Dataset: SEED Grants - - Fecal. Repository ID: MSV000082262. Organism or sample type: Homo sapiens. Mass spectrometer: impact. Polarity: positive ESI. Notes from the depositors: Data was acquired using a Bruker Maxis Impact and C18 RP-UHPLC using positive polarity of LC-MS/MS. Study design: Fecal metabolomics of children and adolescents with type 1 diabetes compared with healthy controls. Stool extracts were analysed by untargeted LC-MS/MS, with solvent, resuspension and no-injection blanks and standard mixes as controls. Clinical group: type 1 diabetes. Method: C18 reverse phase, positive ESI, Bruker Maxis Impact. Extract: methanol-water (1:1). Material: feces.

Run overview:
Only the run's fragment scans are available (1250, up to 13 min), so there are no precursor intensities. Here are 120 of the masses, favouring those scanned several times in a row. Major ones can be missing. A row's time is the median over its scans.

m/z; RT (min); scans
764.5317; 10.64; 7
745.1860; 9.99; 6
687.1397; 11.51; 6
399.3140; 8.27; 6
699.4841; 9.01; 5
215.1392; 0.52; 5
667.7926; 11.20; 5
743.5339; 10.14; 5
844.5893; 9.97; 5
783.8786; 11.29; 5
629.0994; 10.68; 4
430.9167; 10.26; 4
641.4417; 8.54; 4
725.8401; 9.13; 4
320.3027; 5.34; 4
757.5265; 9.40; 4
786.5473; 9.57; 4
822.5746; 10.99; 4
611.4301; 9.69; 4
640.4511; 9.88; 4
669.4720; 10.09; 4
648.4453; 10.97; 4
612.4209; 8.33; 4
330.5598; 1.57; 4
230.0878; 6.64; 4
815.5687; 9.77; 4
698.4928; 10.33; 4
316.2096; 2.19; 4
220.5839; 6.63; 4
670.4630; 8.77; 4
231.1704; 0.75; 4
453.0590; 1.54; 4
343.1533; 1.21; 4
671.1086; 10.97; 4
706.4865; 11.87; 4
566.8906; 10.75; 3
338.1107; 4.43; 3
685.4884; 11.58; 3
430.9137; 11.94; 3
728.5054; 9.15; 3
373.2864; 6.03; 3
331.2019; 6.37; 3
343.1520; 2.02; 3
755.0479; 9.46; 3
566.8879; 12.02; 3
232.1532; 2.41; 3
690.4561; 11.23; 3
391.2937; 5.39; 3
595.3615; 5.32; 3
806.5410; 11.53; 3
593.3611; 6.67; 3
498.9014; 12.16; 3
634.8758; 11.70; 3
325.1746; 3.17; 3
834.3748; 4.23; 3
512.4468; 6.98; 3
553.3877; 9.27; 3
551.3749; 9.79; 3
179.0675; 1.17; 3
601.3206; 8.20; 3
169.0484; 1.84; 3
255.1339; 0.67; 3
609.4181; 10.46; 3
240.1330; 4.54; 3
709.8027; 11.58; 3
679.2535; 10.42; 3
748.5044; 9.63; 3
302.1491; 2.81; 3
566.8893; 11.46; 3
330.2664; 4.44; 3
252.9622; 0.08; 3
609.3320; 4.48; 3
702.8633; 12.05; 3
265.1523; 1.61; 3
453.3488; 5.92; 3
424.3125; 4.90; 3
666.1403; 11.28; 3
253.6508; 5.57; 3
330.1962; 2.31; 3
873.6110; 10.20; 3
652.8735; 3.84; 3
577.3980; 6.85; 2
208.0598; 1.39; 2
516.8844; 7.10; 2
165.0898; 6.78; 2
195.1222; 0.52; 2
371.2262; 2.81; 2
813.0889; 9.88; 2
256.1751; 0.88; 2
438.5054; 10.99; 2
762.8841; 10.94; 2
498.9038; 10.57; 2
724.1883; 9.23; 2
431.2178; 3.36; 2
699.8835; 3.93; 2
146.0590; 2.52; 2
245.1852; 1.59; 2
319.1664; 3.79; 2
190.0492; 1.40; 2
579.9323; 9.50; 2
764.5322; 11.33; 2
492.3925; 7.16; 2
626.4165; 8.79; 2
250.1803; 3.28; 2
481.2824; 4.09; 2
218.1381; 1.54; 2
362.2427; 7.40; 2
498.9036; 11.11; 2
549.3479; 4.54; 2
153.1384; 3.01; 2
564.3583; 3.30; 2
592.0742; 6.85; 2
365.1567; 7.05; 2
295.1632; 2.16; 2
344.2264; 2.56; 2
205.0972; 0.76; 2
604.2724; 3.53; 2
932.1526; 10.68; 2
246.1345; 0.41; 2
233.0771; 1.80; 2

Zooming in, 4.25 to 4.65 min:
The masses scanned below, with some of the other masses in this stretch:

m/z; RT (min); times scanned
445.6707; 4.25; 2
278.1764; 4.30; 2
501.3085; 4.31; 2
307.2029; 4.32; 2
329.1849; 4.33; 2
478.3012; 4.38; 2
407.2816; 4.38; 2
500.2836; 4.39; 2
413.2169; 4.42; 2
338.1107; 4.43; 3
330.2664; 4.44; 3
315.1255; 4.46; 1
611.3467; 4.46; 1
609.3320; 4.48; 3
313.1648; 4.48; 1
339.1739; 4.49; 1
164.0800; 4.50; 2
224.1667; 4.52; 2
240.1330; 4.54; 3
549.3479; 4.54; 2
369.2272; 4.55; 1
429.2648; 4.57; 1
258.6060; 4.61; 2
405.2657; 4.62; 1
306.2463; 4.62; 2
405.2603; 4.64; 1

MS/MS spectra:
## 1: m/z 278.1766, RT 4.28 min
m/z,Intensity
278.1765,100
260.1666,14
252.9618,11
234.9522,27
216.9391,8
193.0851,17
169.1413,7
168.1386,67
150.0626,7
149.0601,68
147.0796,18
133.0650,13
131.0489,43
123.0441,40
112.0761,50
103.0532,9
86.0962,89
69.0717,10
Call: [M+H]+ of C16H23NO3, probably O=C(CCCCc1ccc(O)c(O)c1)N1CCCCC1. Likely class: Piperidines.
Annotated peaks:
  69.0717: C5H9+
  86.0962: C5H12N+
  103.0532: C8H7+
  112.0761: C6H10NO+
  123.0441: C7H7O2+
  131.0489: C9H7O+
  133.0650: C9H9O+
  147.0796: C10H11O+
  149.0601: C9H9O2+
  168.1386: C10H18NO+
  193.0851: C11H13O3+
  260.1666: C16H22NO2+
  278.1765: C16H24NO3+ (precursor)
Ranked candidates for C16H23NO3 [M+H]+:
  0.74 O=C(CCCCc1ccc(O)c(O)c1)N1CCCCC1
  0.26 not listed

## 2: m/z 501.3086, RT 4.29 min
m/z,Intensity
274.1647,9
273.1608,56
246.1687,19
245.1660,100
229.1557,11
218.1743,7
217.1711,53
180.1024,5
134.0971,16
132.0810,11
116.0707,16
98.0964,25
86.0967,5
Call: By mass alone: 116.0707 C5H10NO2+, 98.0964 C6H12N+, 86.0967 C5H12N+.

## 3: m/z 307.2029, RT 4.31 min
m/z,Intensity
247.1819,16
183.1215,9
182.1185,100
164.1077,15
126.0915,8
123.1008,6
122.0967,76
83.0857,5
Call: Best ion formula, uncertain: C17H27N2O3+.
Annotated peaks:
  83.0857: C6H11+
  122.0967: C8H12N+
  126.0915: C7H12NO+
  164.1077: C10H14NO+
  182.1185: C10H16NO2+
  247.1819: C15H23N2O+

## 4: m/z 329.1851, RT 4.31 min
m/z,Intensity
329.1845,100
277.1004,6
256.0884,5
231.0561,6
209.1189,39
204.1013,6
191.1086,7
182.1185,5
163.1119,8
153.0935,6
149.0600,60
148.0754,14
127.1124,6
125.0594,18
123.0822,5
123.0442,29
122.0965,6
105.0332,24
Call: Tentative formulas, best first: C19H25N2O3+, score 0.26.

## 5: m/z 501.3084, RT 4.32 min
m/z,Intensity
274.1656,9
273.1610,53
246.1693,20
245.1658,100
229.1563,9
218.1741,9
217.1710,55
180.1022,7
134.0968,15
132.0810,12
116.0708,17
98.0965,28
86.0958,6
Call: By mass alone: 132.0810 C9H10N+, 116.0708 C5H10NO2+, 98.0965 C6H12N+, 86.0958 C5H12N+.

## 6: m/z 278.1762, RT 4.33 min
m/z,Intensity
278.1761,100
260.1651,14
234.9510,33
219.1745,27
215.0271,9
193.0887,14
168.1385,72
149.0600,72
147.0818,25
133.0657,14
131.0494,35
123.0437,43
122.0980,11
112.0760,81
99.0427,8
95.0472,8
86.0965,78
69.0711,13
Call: [M+H]+ of C16H23NO3, probably O=C(CCCCc1ccc(O)c(O)c1)N1CCCCC1. Likely class: Piperidines.
Annotated peaks:
  69.0711: C5H9+
  86.0965: C5H12N+
  95.0472: C6H7O+
  99.0427: C5H7O2+
  112.0760: C6H10NO+
  122.0980: C8H12N+
  123.0437: C7H7O2+
  131.0494: C9H7O+
  133.0657: C9H9O+
  147.0818: C10H11O+
  149.0600: C9H9O2+
  168.1385: C10H18NO+
  219.1745: C15H23O+
  260.1651: C16H22NO2+
  278.1761: C16H24NO3+ (precursor)
Ranked candidates for C16H23NO3 [M+H]+:
  0.72 O=C(CCCCc1ccc(O)c(O)c1)N1CCCCC1
  0.28 not listed

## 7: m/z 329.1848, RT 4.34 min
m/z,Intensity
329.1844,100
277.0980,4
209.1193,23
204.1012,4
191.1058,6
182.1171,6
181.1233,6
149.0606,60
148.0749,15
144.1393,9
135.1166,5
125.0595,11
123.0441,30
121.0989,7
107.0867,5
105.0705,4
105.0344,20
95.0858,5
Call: By mass alone: 107.0867 C8H11+. Tentative formulas, best first: C19H25N2O3+, score 0.18.

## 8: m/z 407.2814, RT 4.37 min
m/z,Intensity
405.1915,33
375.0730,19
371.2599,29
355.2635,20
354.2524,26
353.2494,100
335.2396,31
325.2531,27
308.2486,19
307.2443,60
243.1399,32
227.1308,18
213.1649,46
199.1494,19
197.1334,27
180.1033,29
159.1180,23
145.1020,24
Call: Formula C24H38O5, ion [M+H]+. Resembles 3-alpha-7-beta-12-keto (CC(CCC(=O)O)C1CCC2C3C(O)CC4CC(O)CCC4(C)C3CC(=O)C12C) but not peak for peak; possibly an isomer. (Steroids and steroid derivatives).
Annotated peaks:
  145.1020: C11H13+
  159.1180: C12H15+
  197.1334: C15H17+
  199.1494: C15H19+
  213.1649: C16H21+
  325.2531: C23H33O+
  335.2396: C24H31O+
  353.2494: C24H33O2+
  371.2599: C24H35O3+

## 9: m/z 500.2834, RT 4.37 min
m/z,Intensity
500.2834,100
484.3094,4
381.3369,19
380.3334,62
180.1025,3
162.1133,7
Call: Best ion formula, uncertain: C27H43NNaO4S+.

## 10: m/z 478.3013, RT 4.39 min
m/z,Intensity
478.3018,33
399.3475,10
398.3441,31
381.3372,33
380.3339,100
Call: Best ion formula, uncertain: C27H44NO4S+. Likely class: Steroids and steroid derivatives.
Annotated peaks:
  380.3339: C27H42N+
  398.3441: C27H44NO+
  478.3018: C27H44NO4S+ (precursor)

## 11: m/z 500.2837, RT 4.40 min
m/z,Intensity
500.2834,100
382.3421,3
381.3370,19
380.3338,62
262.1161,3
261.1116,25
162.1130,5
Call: Best ion formula, uncertain: C27H43NNaO4S+.

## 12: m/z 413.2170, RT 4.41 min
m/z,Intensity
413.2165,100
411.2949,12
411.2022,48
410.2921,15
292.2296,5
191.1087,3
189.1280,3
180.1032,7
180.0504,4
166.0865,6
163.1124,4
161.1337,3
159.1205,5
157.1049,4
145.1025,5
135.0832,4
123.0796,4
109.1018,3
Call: Best ion formula, uncertain: C19H34NaO8+. Another ion of the same compound would help confirm this.

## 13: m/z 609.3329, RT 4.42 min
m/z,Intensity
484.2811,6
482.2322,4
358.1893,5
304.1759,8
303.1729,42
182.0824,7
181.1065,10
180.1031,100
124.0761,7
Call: Ion C33H45N4O7+, likely [M+H]+ of C33H44N4O7; structure open. Likely class: Tetrapyrroles and derivatives. A better scan would help confirm this.
Annotated peaks:
  124.0761: C7H10NO+
  180.1031: C10H14NO2+
  182.0824: C9H12NO3+
Ranked candidates for C33H44N4O7 [M+H]+:
  0.22 CCC1=C(C)C(Cc2[nH]c(Cc3[nH]c(CC4NC(=O)C(C)=C4CCO)c(C)c3CCC(=O)O)c(CCC(=O)O)c2C)NC1=O
  0.03 CC=C1C(=O)NC(Cc2[nH]c(Cc3[nH]c(=CC4NC(=O)C(C)C4CC)c(=CO)c3CCC(=O)O)c(CCC(=O)O)c2C)C1C
  0.03 CCC1C(=O)NC(Cc2[nH]c(Cc3[nH]c(C=C4NC(=O)C(C)C4CC)c(C)c3CCC(=O)O)c(CCC(=O)O)c2C)C1=CO
  0.72 not listed

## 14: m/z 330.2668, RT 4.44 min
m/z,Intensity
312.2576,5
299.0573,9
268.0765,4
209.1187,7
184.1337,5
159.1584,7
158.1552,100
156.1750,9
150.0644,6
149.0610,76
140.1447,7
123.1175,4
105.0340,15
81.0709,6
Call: Best ion formula, uncertain: C18H36NO4+. A better scan would help confirm this.
Annotated peaks:
  81.0709: C6H9+
  105.0340: C7H5O+
  123.1175: C9H15+
  140.1447: C9H18N+
  149.0610: C9H9O2+
  156.1750: C10H22N+
  158.1552: C9H20NO+
  184.1337: C10H18NO2+

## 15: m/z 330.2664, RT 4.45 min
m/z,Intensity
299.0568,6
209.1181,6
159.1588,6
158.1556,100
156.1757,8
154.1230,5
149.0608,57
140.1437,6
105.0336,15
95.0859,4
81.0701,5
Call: Composition C18H36NO4+; not identified further. A better scan would help confirm this. Much of the strong signal is not assigned to this ion.

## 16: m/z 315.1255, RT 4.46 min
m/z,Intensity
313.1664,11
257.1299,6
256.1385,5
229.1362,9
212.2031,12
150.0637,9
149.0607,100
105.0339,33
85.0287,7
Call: [M+H]+ of C18H18O5, probably Diethylene glycol dibenzoate, O=C(OCCOCCOC(=O)c1ccccc1)c1ccccc1.
Annotated peaks:
  85.0287: C4H5O2+
  105.0339: C7H5O+ benzoyl
  149.0607: C9H9O2+
Ranked candidates for C18H18O5 [M+H]+:
  0.84 Diethylene glycol dibenzoate, O=C(OCCOCCOC(=O)c1ccccc1)c1ccccc1
  0.16 not listed

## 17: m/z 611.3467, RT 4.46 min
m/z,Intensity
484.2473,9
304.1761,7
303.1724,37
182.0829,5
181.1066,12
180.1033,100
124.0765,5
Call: Ion C33H47N4O7+, likely [M+H]+ of C33H46N4O7; structure open. Likely class: Tetrapyrroles and derivatives.
Annotated peaks:
  124.0765: C7H10NO+
  180.1033: C10H14NO2+

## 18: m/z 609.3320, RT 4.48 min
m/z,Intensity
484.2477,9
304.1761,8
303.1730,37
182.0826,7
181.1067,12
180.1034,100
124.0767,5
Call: Ion C33H45N4O7+, likely [M+H]+ of C33H44N4O7; structure open. Likely class: Tetrapyrroles and derivatives.
Annotated peaks:
  124.0767: C7H10NO+
  180.1034: C10H14NO2+
  182.0826: C9H12NO3+

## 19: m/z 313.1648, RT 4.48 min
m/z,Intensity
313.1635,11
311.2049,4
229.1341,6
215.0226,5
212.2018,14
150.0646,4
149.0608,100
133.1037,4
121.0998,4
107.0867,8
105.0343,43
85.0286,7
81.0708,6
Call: By mass alone: 107.0867 C8H11+, 81.0708 C6H9+.

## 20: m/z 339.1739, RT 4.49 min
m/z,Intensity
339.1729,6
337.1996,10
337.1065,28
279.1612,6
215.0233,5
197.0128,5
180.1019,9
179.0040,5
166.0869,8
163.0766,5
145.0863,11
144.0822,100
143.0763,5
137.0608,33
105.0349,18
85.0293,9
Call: By mass alone: 85.0293 C4H5O2+. Tentative formulas, best first: C17H27N2O3S+, score 0.09.

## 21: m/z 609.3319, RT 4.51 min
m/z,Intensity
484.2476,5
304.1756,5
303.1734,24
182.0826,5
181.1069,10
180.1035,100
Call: Ion C33H45N4O7+, likely [M+H]+ of C33H44N4O7; structure open. Likely class: Tetrapyrroles and derivatives. A better scan would help confirm this.
Annotated peaks:
  180.1035: C10H14NO2+
  182.0826: C9H12NO3+
Ranked candidates for C33H44N4O7 [M+H]+:
  0.25 CCC1=C(C)C(Cc2[nH]c(Cc3[nH]c(CC4NC(=O)C(C)=C4CCO)c(C)c3CCC(=O)O)c(CCC(=O)O)c2C)NC1=O
  0.03 CC=C1C(=O)NC(Cc2[nH]c(Cc3[nH]c(=CC4NC(=O)C(C)C4CC)c(=CO)c3CCC(=O)O)c(CCC(=O)O)c2C)C1C
  0.03 CCC1C(=O)NC(Cc2[nH]c(Cc3[nH]c(C=C4NC(=O)C(C)C4CC)c(C)c3CCC(=O)O)c(CCC(=O)O)c2C)C1=CO
  0.69 not listed

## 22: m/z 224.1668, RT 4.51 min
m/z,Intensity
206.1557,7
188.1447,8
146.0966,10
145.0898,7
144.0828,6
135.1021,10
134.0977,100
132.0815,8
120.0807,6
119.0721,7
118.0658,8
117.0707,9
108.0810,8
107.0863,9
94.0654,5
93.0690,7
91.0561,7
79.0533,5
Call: Best ion formula, uncertain: C13H22NO2+. A better scan would help confirm this.
Annotated peaks:
  79.0533: C6H7+
  93.0690: C7H9+
  94.0654: C6H8N+
  107.0863: C8H11+
  108.0810: C7H10N+
  117.0707: C9H9+
  118.0658: C8H8N+
  120.0807: C8H10N+
  134.0977: C9H12N+
  146.0966: C10H12N+
  188.1447: C13H18N+
  206.1557: C13H20NO+

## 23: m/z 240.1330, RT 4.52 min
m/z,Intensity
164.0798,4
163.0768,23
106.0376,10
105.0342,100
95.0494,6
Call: Tentative formulas, best first: C11H18N3O3+, score 0.26.

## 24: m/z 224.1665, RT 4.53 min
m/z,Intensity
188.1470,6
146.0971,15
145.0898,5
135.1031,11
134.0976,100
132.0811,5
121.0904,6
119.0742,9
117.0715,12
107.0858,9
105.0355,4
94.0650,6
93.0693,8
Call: Best ion formula, uncertain: C13H22NO2+. A better scan would help confirm this.
Annotated peaks:
  93.0693: C7H9+
  94.0650: C6H8N+
  107.0858: C8H11+
  117.0715: C9H9+
  134.0976: C9H12N+
  146.0971: C10H12N+

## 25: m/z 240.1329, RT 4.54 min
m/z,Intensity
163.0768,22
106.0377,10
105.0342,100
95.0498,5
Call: Tentative formulas, best first: C11H18N3O3+, score 0.27.

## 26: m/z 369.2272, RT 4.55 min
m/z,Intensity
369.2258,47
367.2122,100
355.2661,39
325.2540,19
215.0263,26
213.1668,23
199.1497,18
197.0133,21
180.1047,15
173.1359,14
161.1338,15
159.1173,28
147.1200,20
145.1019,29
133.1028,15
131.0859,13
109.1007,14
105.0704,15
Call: Best ion formula, uncertain: C18H34NaO6+. Another ion of the same compound would help confirm this.

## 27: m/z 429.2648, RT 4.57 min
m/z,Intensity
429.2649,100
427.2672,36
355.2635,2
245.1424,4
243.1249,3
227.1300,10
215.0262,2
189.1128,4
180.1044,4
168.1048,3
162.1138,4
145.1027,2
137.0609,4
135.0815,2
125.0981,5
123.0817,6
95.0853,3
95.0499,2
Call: Best ion formula, uncertain: C24H38NaO5+. Another ion of the same compound would help confirm this.

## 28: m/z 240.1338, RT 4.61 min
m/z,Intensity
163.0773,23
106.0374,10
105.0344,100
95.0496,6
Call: Tentative formulas, best first: C11H18N3O3+, score 0.48.

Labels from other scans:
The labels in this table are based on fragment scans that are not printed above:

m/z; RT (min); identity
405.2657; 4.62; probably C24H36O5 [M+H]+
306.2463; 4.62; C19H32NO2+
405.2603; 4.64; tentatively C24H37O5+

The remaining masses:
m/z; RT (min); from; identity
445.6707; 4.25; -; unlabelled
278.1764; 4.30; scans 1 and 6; likely O=C(CCCCc1ccc(O)c(O)c1)N1CCCCC1, C16H23NO3 [M+H]+
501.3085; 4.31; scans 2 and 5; unlabelled
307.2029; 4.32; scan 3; tentatively C17H27N2O3+
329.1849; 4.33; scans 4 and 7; unlabelled
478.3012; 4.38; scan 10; tentatively C27H44NO4S+
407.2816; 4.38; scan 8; tentatively 3-alpha-7-beta-12-keto or an isomer, C24H38O5 [M+H]+
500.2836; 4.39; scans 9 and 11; tentatively C27H43NNaO4S+
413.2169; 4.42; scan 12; tentatively C19H34NaO8+
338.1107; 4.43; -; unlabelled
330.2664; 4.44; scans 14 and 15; tentatively C18H36NO4+
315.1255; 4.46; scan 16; likely Diethylene glycol dibenzoate, C18H18O5 [M+H]+, usually a lab contaminant
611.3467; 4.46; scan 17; probably C33H46N4O7 [M+H]+
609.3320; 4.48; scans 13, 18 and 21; probably C33H44N4O7 [M+H]+
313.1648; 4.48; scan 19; unlabelled
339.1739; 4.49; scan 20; unlabelled
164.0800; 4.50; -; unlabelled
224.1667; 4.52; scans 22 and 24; tentatively C13H22NO2+
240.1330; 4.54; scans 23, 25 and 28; unlabelled
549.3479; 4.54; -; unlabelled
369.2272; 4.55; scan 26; tentatively C18H34NaO6+
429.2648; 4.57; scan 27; tentatively C24H38NaO5+
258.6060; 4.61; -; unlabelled